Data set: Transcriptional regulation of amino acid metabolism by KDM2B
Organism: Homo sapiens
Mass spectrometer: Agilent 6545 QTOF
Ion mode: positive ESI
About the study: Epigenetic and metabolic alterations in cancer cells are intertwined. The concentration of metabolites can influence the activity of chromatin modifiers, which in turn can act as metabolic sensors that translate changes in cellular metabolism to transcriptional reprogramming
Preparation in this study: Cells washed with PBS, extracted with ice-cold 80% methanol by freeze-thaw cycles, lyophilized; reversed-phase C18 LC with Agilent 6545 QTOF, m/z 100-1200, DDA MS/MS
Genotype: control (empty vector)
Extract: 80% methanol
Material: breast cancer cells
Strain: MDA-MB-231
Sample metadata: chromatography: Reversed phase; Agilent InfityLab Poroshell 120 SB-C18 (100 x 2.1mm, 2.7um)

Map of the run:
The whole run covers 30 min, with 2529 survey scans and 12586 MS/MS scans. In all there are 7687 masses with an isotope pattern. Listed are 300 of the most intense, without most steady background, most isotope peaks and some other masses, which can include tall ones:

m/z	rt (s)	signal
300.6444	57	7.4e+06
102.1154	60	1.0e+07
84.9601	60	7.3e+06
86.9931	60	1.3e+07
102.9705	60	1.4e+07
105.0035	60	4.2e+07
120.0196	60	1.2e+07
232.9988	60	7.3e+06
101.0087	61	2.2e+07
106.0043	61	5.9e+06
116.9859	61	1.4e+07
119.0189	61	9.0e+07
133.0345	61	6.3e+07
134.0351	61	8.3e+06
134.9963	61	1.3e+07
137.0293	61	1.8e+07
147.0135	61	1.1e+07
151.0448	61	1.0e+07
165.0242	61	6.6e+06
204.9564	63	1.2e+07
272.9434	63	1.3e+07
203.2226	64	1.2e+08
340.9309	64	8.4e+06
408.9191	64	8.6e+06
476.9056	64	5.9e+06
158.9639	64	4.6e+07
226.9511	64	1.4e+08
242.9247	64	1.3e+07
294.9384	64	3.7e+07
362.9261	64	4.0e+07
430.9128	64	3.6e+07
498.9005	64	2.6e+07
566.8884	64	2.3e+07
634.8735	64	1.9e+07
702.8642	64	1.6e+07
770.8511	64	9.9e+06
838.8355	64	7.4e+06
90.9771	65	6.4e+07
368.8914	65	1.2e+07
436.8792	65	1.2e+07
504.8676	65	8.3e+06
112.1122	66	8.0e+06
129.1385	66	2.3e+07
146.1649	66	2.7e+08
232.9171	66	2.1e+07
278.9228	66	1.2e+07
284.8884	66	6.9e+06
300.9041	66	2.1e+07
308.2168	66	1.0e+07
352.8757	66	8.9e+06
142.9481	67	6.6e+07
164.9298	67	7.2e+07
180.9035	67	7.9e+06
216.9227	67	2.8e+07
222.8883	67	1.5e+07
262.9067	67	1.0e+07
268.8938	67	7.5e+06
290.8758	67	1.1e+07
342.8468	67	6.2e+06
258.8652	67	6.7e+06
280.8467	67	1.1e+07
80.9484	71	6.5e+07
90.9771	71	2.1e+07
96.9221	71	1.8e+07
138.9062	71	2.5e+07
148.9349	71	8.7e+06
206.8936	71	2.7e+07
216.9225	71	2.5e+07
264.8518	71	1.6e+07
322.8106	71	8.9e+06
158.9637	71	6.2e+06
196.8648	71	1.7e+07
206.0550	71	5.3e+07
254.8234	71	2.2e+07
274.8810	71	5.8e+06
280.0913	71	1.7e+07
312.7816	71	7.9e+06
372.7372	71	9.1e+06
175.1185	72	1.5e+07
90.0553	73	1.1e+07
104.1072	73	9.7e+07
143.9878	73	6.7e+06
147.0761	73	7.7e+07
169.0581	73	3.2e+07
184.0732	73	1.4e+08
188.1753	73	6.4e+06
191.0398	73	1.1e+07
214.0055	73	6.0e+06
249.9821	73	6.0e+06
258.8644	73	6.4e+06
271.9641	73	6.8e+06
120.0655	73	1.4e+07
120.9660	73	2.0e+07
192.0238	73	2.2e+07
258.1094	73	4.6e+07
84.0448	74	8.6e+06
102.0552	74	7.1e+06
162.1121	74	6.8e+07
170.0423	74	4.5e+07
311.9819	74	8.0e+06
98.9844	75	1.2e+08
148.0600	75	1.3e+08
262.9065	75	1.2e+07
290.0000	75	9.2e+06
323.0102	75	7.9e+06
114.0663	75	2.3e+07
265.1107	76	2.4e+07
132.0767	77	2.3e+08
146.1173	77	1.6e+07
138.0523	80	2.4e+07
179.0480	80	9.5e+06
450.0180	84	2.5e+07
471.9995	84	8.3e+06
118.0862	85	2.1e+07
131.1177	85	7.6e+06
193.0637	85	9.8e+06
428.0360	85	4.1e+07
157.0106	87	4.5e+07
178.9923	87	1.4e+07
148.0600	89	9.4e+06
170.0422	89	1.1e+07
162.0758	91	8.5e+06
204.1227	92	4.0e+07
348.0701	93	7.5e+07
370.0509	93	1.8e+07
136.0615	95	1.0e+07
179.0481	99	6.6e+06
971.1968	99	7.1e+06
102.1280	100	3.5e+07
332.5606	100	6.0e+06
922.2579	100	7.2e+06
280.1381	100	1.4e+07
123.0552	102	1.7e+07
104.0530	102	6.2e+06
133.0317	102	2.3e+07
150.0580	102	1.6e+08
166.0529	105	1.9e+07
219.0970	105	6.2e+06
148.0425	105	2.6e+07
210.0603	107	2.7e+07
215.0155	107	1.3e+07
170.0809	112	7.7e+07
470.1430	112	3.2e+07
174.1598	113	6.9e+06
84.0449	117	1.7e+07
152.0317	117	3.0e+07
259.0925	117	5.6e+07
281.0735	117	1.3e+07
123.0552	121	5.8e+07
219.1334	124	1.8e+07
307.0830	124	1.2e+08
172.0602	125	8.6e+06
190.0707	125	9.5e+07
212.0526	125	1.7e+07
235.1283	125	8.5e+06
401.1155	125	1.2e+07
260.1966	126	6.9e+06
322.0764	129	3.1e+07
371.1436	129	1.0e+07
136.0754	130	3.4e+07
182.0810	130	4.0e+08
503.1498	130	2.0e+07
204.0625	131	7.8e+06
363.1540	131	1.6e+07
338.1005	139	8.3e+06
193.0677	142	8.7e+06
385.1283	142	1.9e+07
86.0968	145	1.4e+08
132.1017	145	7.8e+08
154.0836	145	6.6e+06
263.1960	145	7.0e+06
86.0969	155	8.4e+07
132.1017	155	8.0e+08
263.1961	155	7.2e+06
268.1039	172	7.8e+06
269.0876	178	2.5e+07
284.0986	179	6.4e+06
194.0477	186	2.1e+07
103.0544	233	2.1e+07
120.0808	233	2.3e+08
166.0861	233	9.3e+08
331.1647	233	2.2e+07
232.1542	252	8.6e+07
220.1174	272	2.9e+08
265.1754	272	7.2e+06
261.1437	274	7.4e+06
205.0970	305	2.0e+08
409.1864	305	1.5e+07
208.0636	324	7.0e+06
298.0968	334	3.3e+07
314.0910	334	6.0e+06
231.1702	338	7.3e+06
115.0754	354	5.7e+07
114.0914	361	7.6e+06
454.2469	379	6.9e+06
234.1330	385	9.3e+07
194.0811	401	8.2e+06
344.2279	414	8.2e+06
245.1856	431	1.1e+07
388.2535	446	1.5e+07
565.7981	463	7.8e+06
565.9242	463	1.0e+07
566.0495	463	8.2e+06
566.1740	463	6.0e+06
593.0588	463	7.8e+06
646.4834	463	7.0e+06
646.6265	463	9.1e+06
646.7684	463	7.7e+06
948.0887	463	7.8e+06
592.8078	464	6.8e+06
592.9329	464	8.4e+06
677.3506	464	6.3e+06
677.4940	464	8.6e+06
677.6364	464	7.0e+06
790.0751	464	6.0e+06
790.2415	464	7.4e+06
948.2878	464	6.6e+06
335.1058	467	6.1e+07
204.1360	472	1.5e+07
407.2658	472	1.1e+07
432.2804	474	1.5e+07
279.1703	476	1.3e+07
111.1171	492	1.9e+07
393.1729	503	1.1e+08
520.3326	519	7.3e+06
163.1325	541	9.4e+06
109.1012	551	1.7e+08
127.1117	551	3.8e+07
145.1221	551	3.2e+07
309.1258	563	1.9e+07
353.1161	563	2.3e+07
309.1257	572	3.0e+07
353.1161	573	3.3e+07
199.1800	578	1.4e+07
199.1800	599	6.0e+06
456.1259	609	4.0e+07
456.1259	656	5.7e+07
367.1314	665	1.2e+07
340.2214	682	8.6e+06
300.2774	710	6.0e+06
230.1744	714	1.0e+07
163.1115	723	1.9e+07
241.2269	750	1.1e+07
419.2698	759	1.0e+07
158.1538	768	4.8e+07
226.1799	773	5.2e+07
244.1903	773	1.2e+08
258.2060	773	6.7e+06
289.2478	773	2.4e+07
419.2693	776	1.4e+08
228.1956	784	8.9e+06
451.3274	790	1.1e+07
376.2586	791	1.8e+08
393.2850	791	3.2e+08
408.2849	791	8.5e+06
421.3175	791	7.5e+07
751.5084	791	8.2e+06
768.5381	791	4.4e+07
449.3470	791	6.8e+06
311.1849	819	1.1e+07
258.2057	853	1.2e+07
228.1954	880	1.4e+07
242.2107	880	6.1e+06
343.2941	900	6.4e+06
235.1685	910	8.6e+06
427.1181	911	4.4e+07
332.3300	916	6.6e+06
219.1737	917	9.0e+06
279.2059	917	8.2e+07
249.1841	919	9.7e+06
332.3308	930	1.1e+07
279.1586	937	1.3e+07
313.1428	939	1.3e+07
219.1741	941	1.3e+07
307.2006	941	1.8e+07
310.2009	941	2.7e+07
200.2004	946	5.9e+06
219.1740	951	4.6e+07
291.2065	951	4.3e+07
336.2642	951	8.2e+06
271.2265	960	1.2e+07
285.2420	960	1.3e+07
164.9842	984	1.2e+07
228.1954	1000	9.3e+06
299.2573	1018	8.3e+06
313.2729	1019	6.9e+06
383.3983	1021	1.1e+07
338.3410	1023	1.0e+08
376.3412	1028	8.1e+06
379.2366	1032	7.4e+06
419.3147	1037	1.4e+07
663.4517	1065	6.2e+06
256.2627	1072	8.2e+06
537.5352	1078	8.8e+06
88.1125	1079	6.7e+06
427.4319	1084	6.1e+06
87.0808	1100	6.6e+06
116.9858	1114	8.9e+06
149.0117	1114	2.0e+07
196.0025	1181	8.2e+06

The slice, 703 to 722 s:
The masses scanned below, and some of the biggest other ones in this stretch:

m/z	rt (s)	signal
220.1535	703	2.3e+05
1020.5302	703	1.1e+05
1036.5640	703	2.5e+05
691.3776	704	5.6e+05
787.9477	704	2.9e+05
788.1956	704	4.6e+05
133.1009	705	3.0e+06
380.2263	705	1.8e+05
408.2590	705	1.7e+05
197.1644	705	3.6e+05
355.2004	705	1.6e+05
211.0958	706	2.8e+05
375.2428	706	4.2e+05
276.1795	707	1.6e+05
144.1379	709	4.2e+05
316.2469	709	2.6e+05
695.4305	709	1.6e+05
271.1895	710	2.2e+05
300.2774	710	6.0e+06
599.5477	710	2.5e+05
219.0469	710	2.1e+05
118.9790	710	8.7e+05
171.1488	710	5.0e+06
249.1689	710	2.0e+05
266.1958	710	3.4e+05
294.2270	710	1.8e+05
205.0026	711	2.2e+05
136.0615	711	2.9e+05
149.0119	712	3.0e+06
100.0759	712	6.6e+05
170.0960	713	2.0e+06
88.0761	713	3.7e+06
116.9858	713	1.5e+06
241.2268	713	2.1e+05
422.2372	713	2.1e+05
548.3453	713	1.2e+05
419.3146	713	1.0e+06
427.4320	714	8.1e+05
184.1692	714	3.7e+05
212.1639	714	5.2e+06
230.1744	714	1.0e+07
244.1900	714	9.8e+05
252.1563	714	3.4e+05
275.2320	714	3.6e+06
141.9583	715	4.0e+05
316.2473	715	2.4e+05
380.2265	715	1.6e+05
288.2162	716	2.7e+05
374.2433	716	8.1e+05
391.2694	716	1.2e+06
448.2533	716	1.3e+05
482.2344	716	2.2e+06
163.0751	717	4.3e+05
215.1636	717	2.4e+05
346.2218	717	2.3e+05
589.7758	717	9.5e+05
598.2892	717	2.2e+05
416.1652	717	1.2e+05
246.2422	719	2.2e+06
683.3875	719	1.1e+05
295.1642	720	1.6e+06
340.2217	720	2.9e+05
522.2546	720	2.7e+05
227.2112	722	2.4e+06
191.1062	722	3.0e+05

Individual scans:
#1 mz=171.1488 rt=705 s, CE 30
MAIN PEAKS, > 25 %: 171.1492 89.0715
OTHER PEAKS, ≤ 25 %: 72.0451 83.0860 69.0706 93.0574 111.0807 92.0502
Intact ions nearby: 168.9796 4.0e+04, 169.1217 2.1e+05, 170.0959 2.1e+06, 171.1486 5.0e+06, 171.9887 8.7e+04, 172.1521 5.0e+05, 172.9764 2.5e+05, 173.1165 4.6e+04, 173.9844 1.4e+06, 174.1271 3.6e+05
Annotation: Tentatively 3-Cyclohexyl-1,1-dimethylurea, CN(C)C(=O)NC1CCCCC1 (C9H18N2O, [M+H]+).
Peaks:
  171.1492 C9H19N2O+ (precursor)
  89.0715 C3H9N2O+ (C6H10 lost)
  83.0860 C6H11+ (C3H8N2O lost)
  72.0451 C3H6NO+ (C6H13N lost)
Structure candidates for C9H18N2O [M+H]+, most likely first:
  66% 3-Cyclohexyl-1,1-dimethylurea, CN(C)C(=O)NC1CCCCC1
  34% not listed

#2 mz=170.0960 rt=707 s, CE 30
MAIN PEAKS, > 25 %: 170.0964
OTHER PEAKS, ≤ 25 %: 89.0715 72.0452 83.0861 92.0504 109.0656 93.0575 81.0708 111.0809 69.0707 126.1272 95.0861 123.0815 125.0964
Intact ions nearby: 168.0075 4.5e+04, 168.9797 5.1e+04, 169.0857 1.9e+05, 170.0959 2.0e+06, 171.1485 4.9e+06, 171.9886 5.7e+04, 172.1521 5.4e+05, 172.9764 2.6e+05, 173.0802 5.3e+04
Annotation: The ion is C12H12N+.

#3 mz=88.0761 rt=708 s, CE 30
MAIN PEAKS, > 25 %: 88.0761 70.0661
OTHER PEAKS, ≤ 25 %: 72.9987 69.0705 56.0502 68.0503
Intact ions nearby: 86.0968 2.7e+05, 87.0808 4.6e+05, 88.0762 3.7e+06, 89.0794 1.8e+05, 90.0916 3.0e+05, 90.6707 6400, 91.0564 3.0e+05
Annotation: Mass differences fit H2O to 70.0661.

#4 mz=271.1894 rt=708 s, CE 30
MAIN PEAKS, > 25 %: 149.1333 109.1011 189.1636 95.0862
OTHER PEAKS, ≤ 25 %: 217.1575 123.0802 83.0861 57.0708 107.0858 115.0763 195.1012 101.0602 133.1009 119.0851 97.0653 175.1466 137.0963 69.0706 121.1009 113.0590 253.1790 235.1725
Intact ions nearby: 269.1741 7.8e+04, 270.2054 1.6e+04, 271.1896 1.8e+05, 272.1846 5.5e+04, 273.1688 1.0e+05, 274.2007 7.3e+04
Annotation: Ion C15H27O4+, likely [M+H]+ of C15H26O4; structure open.
Peaks:
  189.1636 C14H21+
  149.1333 C11H17+
  137.0963 C9H13O+
  133.1009 C10H13+
  123.0802 C8H11O+
  121.1009 C9H13+
  119.0851 C9H11+
  115.0763 C6H11O2+
  109.1011 C8H13+
  107.0858 C8H11+
  101.0602 C5H9O2+
  97.0653 C6H9O+
  95.0862 C7H11+
  83.0861 C6H11+
  69.0706 C5H9+
  57.0708 C4H9+

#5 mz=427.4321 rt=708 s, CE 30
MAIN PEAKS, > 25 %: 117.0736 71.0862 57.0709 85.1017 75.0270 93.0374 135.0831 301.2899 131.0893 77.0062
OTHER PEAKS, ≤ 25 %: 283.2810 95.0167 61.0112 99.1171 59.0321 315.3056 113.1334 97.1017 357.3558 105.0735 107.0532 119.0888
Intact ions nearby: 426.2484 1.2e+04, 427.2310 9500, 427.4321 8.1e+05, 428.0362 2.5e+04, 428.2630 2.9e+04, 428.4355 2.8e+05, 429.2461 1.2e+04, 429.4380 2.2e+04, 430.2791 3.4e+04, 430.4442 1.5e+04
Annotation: Fragments with one fitting formula: 113.1334 C8H17+, 99.1171 C7H15+, 97.1017 C7H13+, 85.1017 C6H13+, 71.0862 C5H11+.

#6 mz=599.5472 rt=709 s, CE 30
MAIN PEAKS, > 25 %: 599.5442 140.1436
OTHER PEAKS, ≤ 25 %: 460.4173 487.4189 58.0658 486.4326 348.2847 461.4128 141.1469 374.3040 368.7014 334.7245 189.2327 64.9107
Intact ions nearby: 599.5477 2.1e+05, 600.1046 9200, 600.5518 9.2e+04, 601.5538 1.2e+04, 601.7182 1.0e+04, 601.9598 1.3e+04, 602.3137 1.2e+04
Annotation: Fragments with one fitting formula: 140.1436 C9H18N+, 58.0658 C3H8N+.

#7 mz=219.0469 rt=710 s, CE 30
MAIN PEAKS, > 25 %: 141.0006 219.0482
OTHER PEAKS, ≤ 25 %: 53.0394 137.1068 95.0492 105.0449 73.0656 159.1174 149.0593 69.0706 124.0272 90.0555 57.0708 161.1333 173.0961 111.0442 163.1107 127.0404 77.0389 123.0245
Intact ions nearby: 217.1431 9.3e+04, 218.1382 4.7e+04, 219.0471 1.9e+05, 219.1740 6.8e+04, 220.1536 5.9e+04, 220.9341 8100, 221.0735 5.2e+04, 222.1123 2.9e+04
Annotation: Likely Diphenylsulfone, O=S(=O)(c1ccccc1)c1ccccc1 (C12H10O2S, [M+H]+). Likely class: Benzene and substituted derivatives.
Peaks:
  219.0482 C12H11O2S+ (precursor)
  149.0593 C9H9O2+ (C3H2S lost)
  141.0006 C6H5O2S+ (piece *S(=O)(=O)c1ccccc1)
  95.0492 C6H7O+
  53.0394 C4H5+
Structure candidates for C12H10O2S [M+H]+, most likely first:
  90% Diphenylsulfone, O=S(=O)(c1ccccc1)c1ccccc1
  10% not listed

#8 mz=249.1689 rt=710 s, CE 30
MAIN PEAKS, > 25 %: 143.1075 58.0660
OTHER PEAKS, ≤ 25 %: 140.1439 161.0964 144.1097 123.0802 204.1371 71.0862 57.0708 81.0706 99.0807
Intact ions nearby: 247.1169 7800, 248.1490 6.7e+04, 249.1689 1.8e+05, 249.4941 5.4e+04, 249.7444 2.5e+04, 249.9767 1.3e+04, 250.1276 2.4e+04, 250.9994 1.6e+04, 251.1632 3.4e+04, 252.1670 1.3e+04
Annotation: Likely 2-[2-(2-hydroxyethoxy)ethoxy]ethyl hexanoate, CCCCCC(=O)OCCOCCOCCO (C12H24O5, [M+H]+). Likely class: Fatty Acyls.
Peaks:
  161.0964 C11H13O+
  143.1075 C8H15O2+ (piece *CCOC(=O)CCCCC)
Structure candidates for C12H24O5 [M+H]+, most likely first:
  72% 2-[2-(2-hydroxyethoxy)ethoxy]ethyl hexanoate, CCCCCC(=O)OCCOCCOCCO
  28% not listed

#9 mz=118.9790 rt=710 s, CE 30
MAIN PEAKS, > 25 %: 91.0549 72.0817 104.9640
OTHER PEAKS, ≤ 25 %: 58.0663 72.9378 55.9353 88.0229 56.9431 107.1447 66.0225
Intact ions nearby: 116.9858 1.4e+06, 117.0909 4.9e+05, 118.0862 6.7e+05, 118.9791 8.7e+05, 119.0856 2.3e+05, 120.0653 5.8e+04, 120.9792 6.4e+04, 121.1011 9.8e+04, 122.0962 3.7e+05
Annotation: Likely inorganic or metal-containing ion. A better scan would help confirm this.

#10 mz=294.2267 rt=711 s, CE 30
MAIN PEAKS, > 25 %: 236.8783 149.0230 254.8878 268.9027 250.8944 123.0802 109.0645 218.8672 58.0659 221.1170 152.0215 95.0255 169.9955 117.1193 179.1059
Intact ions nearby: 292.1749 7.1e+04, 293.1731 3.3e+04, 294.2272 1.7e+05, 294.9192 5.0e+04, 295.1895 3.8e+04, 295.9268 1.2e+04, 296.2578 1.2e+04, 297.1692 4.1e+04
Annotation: Likely inorganic or metal-containing ion. A better scan would help confirm this.

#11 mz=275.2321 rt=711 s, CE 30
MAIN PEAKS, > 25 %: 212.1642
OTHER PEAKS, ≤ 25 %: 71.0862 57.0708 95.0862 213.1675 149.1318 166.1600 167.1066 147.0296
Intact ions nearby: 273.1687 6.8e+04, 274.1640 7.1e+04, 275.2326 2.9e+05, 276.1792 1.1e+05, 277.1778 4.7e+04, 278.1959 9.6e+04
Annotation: Ion C14H31N2O3+, likely [M+NH4]+ of C14H27NO3; structure open.
Peaks:
  212.1642 C12H22NO2+
  166.1600 C11H20N+
  95.0862 C7H11+
  71.0862 C5H11+
  57.0708 C4H9+
Structure candidates for C14H27NO3 [M+NH4]+, most likely first:
  25% 12-(dimethylamino)-12-oxododecanoic acid, CN(C)C(=O)CCCCCCCCCCC(=O)O
  21% 12-(ethylamino)-12-oxododecanoic acid, CCNC(=O)CCCCCCCCCCC(=O)O
  3% N-Lauroylglycine, CCCCCCCCCCCC(=O)NCC(=O)O
  51% not listed

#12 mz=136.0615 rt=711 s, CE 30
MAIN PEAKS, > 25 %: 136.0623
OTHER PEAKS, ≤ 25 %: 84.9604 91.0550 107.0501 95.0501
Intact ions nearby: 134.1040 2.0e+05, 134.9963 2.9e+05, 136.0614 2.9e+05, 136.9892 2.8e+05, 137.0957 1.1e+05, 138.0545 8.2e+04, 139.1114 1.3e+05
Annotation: Ion formula probably C5H6N5+.

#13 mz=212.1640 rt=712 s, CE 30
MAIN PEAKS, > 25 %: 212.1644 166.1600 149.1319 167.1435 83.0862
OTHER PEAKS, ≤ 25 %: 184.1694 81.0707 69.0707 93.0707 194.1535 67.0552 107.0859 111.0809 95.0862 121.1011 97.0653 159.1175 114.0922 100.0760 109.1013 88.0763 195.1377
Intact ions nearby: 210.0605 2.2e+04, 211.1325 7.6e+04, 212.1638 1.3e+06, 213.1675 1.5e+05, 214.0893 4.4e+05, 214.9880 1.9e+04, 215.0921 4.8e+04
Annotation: Appears at about the same time as scan 11, whose fragments include this mass, so it may be a piece broken off in the ion source. Without that clue: The ion is C12H22NO2+.
Peaks:
  212.1644 C12H22NO2+ (precursor)
  195.1377 C12H19O2+ (NH3 lost)
  184.1694 C11H22NO+ (CO lost)
  167.1435 C11H19O+ (CH3NO lost)
  166.1600 C11H20N+ (CH2O2 lost)
  159.1175 C12H15+ (2 H2O + NH3 lost)
  121.1011 C9H13+ (C3H9NO2 lost)
  114.0922 C6H12NO+ (C6H10O lost)
  111.0809 C7H11O+
  109.1013 C8H13+
  107.0859 C8H11+
  100.0760 C5H10NO+
  97.0653 C6H9O+
  95.0862 C7H11+
  93.0707 C7H9+
  88.0763 C4H10NO+
  83.0862 C6H11+
  81.0707 C6H9+
  69.0707 C5H9+
  67.0552 C5H7+
Structure candidates, most likely first:
  16% azacyclotridecane-2,13-dione, O=C1CCCCCCCCCCC(=O)N1 as [M+H]+
  9% 12-amino-12-oxododecanoic acid, NC(=O)CCCCCCCCCCC(=O)O as [M+H-H2O]+ (in silico)
  75% not listed

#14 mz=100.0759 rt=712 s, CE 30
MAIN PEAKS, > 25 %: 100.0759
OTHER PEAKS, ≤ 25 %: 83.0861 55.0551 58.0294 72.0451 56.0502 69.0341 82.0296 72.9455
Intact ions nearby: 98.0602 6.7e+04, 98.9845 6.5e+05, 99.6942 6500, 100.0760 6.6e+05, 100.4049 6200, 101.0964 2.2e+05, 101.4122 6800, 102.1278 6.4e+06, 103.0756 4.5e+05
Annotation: Ion formula probably C5H10NO+.
Peaks:
  100.0759 C5H10NO+ (precursor)
  72.0451 C3H6NO+ (C2H4 lost)
  69.0341 C4H5O+ (CH5N lost)
  58.0294 C2H4NO+ (C3H6 lost)
  56.0502 C3H6N+ (C2H4O lost)
  55.0551 C4H7+ (CH3NO lost)

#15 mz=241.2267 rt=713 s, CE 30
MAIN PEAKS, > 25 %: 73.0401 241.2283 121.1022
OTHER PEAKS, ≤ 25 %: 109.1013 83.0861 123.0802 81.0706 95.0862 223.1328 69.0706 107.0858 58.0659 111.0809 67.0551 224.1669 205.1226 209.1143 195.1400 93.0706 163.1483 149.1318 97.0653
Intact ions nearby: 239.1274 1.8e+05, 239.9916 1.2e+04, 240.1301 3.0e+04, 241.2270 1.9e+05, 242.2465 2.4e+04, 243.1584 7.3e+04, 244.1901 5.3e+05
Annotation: Ion formula probably C14H29N2O+.
Peaks:
  241.2283 C14H29N2O+ (precursor)
  163.1483 C12H19+
  123.0802 C8H11O+
  121.1022 C9H13+
  111.0809 C7H11O+
  109.1013 C8H13+
  107.0858 C8H11+
  97.0653 C6H9O+
  95.0862 C7H11+
  93.0706 C7H9+
  83.0861 C6H11+
  81.0706 C6H9+
  73.0401 C2H5N2O+
  69.0706 C5H9+
  67.0551 C5H7+
  58.0659 C3H8N+

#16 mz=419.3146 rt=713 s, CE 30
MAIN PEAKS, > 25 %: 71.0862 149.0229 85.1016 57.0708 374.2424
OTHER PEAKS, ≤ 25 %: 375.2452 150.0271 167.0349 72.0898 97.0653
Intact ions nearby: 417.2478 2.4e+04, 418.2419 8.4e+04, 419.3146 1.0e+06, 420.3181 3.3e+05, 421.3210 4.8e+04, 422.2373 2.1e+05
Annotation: Fragments with one fitting formula: 85.1016 C6H13+, 71.0862 C5H11+.

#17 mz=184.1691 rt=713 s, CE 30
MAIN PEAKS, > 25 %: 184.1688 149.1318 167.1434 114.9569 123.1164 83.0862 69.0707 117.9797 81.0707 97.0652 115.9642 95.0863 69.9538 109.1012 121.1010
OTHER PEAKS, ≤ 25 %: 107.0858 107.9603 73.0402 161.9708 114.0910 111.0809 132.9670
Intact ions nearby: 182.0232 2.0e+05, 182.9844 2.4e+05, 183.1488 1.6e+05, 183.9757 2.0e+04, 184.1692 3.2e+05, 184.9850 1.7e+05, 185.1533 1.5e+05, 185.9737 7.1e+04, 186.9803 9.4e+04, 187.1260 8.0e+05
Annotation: Ion C11H22NO+, likely [M+H]+ of C11H21NO; structure open.
Peaks:
  184.1688 C11H22NO+ (precursor)
  167.1434 C11H19O+ (NH3 lost)
  123.1164 C9H15+ (C2H7NO lost)
  121.1010 C9H13+
  114.0910 C6H12NO+ (C5H10 lost)
  111.0809 C7H11O+ (C4H11N lost)
  109.1012 C8H13+ (C3H9NO lost)
  107.0858 C8H11+
  97.0652 C6H9O+ (C5H13N lost)
  95.0863 C7H11+ (C4H11NO lost)
  83.0862 C6H11+
  81.0707 C6H9+
  69.0707 C5H9+

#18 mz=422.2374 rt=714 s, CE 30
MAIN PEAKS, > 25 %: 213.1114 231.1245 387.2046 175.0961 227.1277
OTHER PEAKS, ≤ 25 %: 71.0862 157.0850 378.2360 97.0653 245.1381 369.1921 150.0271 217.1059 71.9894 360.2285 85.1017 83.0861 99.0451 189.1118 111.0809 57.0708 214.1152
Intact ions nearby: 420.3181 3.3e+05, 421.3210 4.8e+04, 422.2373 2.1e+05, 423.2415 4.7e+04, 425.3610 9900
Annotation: Fragments with one fitting formula: 111.0809 C7H11O+, 97.0653 C6H9O+, 85.1017 C6H13+, 83.0861 C6H11+, 71.0862 C5H11+.

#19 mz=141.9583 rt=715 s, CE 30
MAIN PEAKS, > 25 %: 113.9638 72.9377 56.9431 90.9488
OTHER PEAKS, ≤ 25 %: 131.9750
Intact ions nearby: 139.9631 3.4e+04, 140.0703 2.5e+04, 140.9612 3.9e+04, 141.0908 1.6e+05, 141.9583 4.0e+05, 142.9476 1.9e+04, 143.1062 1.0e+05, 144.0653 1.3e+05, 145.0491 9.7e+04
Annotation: Likely inorganic or metal-containing ion.

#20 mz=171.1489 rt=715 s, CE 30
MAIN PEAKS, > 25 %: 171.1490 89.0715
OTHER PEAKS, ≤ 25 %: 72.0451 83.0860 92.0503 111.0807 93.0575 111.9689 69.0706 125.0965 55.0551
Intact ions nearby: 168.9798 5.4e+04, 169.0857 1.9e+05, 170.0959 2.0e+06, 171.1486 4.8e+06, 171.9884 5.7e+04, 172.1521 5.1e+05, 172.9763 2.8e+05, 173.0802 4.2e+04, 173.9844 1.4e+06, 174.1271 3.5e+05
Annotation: Tentatively 3-Cyclohexyl-1,1-dimethylurea, CN(C)C(=O)NC1CCCCC1 (C9H18N2O, [M+H]+).
Peaks:
  171.1490 C9H19N2O+ (precursor)
  89.0715 C3H9N2O+ (C6H10 lost)
  83.0860 C6H11+ (C3H8N2O lost)
  72.0451 C3H6NO+ (C6H13N lost)
Structure candidates for C9H18N2O [M+H]+, most likely first:
  66% 3-Cyclohexyl-1,1-dimethylurea, CN(C)C(=O)NC1CCCCC1
  34% not listed

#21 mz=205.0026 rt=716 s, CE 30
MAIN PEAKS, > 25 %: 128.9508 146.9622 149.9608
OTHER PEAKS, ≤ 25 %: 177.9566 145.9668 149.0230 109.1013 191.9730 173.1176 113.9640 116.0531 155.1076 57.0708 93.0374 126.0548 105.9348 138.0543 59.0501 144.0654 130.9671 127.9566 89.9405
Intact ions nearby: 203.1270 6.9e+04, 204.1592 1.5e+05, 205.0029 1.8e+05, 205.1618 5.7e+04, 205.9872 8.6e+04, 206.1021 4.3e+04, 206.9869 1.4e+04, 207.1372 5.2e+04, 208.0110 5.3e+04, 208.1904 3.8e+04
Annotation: Likely inorganic or metal-containing ion.

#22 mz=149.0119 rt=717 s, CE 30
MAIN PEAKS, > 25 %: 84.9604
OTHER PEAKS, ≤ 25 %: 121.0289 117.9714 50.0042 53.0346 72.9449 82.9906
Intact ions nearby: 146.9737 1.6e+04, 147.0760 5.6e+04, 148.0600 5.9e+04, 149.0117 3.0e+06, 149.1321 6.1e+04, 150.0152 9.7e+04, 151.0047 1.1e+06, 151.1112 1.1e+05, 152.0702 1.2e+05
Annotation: Likely inorganic or metal-containing ion. A better scan would help confirm this.

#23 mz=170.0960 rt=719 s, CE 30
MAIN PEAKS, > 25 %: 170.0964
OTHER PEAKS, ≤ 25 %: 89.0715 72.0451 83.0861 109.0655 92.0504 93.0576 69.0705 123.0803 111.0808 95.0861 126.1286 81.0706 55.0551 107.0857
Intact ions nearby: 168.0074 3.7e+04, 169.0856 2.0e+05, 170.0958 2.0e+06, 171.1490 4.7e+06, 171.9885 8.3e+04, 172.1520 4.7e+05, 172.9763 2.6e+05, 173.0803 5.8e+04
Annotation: The ion is C12H12N+.

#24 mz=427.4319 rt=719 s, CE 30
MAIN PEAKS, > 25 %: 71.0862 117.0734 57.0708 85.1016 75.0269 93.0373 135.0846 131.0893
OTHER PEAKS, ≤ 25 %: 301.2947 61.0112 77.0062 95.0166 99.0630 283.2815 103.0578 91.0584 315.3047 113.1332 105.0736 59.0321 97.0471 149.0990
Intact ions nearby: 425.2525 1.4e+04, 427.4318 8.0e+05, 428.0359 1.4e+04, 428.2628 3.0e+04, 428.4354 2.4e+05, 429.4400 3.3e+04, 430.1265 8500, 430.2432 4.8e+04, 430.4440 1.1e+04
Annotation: Fragments with one fitting formula: 113.1332 C8H17+, 85.1016 C6H13+, 71.0862 C5H11+.

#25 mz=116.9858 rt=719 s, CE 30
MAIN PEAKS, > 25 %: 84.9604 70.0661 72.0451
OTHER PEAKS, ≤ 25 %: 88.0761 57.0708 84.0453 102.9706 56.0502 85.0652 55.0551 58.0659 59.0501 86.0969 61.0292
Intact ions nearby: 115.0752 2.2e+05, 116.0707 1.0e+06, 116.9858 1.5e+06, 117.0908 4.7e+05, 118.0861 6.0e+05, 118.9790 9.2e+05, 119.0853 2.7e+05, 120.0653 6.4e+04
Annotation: Mass differences fit CH4O to 84.9604.

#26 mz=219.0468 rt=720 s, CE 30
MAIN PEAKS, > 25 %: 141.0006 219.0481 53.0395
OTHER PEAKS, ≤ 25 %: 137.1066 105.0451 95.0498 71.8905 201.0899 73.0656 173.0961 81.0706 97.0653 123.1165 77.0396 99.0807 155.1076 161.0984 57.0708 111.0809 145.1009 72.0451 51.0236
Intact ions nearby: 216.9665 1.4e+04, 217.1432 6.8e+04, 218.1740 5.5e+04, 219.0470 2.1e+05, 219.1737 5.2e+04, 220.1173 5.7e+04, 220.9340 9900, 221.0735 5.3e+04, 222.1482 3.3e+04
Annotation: Likely Diphenylsulfone, O=S(=O)(c1ccccc1)c1ccccc1 (C12H10O2S, [M+H]+).
Peaks:
  219.0481 C12H11O2S+ (precursor)
  141.0006 C6H5O2S+ (piece *S(=O)(=O)c1ccccc1)
  95.0498 C6H7O+
  77.0396 C6H5+ phenyl
  53.0395 C4H5+
Structure candidates for C12H10O2S [M+H]+, most likely first:
  89% Diphenylsulfone, O=S(=O)(c1ccccc1)c1ccccc1
  11% not listed

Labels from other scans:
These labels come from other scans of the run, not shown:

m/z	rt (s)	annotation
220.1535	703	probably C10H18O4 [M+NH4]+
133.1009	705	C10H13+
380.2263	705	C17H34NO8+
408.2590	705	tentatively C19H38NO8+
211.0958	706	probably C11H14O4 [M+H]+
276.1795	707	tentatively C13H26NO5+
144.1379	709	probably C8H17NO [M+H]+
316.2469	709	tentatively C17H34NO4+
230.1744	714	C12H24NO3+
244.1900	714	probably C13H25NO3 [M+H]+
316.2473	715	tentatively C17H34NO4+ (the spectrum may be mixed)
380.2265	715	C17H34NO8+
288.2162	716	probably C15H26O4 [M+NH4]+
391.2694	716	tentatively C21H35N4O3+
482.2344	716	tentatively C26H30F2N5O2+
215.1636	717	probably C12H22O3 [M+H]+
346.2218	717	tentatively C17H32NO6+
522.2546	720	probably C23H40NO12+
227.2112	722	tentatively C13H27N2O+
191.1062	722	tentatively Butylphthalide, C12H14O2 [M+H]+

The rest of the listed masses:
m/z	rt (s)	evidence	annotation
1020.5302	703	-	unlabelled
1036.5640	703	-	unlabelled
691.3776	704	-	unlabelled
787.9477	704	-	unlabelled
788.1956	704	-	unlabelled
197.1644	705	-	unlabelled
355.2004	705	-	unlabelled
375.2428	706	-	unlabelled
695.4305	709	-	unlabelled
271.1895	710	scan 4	probably C15H26O4 [M+H]+
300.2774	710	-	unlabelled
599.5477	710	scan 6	unlabelled
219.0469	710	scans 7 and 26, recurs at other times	likely Diphenylsulfone, C12H10O2S [M+H]+, usually a lab contaminant (perhaps background, or a peak's tail)
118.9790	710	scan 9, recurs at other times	probably an inorganic or metal-containing ion (perhaps background, or a peak's tail)
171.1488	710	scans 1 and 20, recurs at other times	tentatively 3-Cyclohexyl-1,1-dimethylurea, C9H18N2O [M+H]+ (perhaps background, or a peak's tail)
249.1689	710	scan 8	likely 2-[2-(2-hydroxyethoxy)ethoxy]ethyl hexanoate, C12H24O5 [M+H]+, usually a lab contaminant
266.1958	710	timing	probably [M+NH4]+ of the molecule that gives 249.1689 (likely 2-[2-(2-hydroxyethoxy)ethoxy]ethyl hexanoate), usually a lab contaminant
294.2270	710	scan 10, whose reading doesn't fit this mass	unlabelled
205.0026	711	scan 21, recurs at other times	probably an inorganic or metal-containing ion (perhaps background, or a peak's tail)
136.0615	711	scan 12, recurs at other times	tentatively C5H6N5+ (perhaps background, or a peak's tail)
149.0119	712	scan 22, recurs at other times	probably an inorganic or metal-containing ion (perhaps background, or a peak's tail)
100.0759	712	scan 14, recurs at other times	tentatively C5H10NO+ (perhaps background, or a peak's tail)
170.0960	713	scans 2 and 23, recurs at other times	probably C12H12N+ (perhaps background, or a peak's tail)
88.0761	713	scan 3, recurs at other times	unlabelled (perhaps background, or a peak's tail)
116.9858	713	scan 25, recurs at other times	unlabelled (perhaps background, or a peak's tail)
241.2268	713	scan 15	tentatively C14H29N2O+
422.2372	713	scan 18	unlabelled
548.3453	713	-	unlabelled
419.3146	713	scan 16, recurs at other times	unlabelled (perhaps background, or a peak's tail)
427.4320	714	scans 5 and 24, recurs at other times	unlabelled (perhaps background, or a peak's tail)
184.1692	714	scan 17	probably C11H21NO [M+H]+
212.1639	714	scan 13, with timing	C12H22NO2+, probably an in-source fragment of the molecule that gives 275.2320 (C14H27NO3)
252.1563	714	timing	probably [M+Na]+ of the molecule that gives 230.1744 (C12H23NO3)
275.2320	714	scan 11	probably C14H27NO3 [M+NH4]+
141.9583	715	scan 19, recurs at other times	probably an inorganic or metal-containing ion (perhaps background, or a peak's tail)
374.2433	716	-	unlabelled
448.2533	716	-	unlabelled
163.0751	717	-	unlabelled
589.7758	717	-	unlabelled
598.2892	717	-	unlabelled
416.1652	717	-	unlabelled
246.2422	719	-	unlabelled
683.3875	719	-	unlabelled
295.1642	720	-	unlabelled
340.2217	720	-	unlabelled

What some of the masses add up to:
- At 710 s, 2 masses probably come from one molecule, likely 2-[2-(2-hydroxyethoxy)ethoxy]ethyl hexanoate (C12H24O5), usually a lab contaminant: 249.1689 [M+H]+ and 266.1958 [M+NH4]+.
- At 714 s, 2 masses probably come from one molecule, C14H27NO3: 275.2320 [M+NH4]+ and 212.1639 fragment.
- At 714 s, 2 masses probably come from one molecule, C12H23NO3: 230.1744 [M+H]+ and 252.1563 [M+Na]+.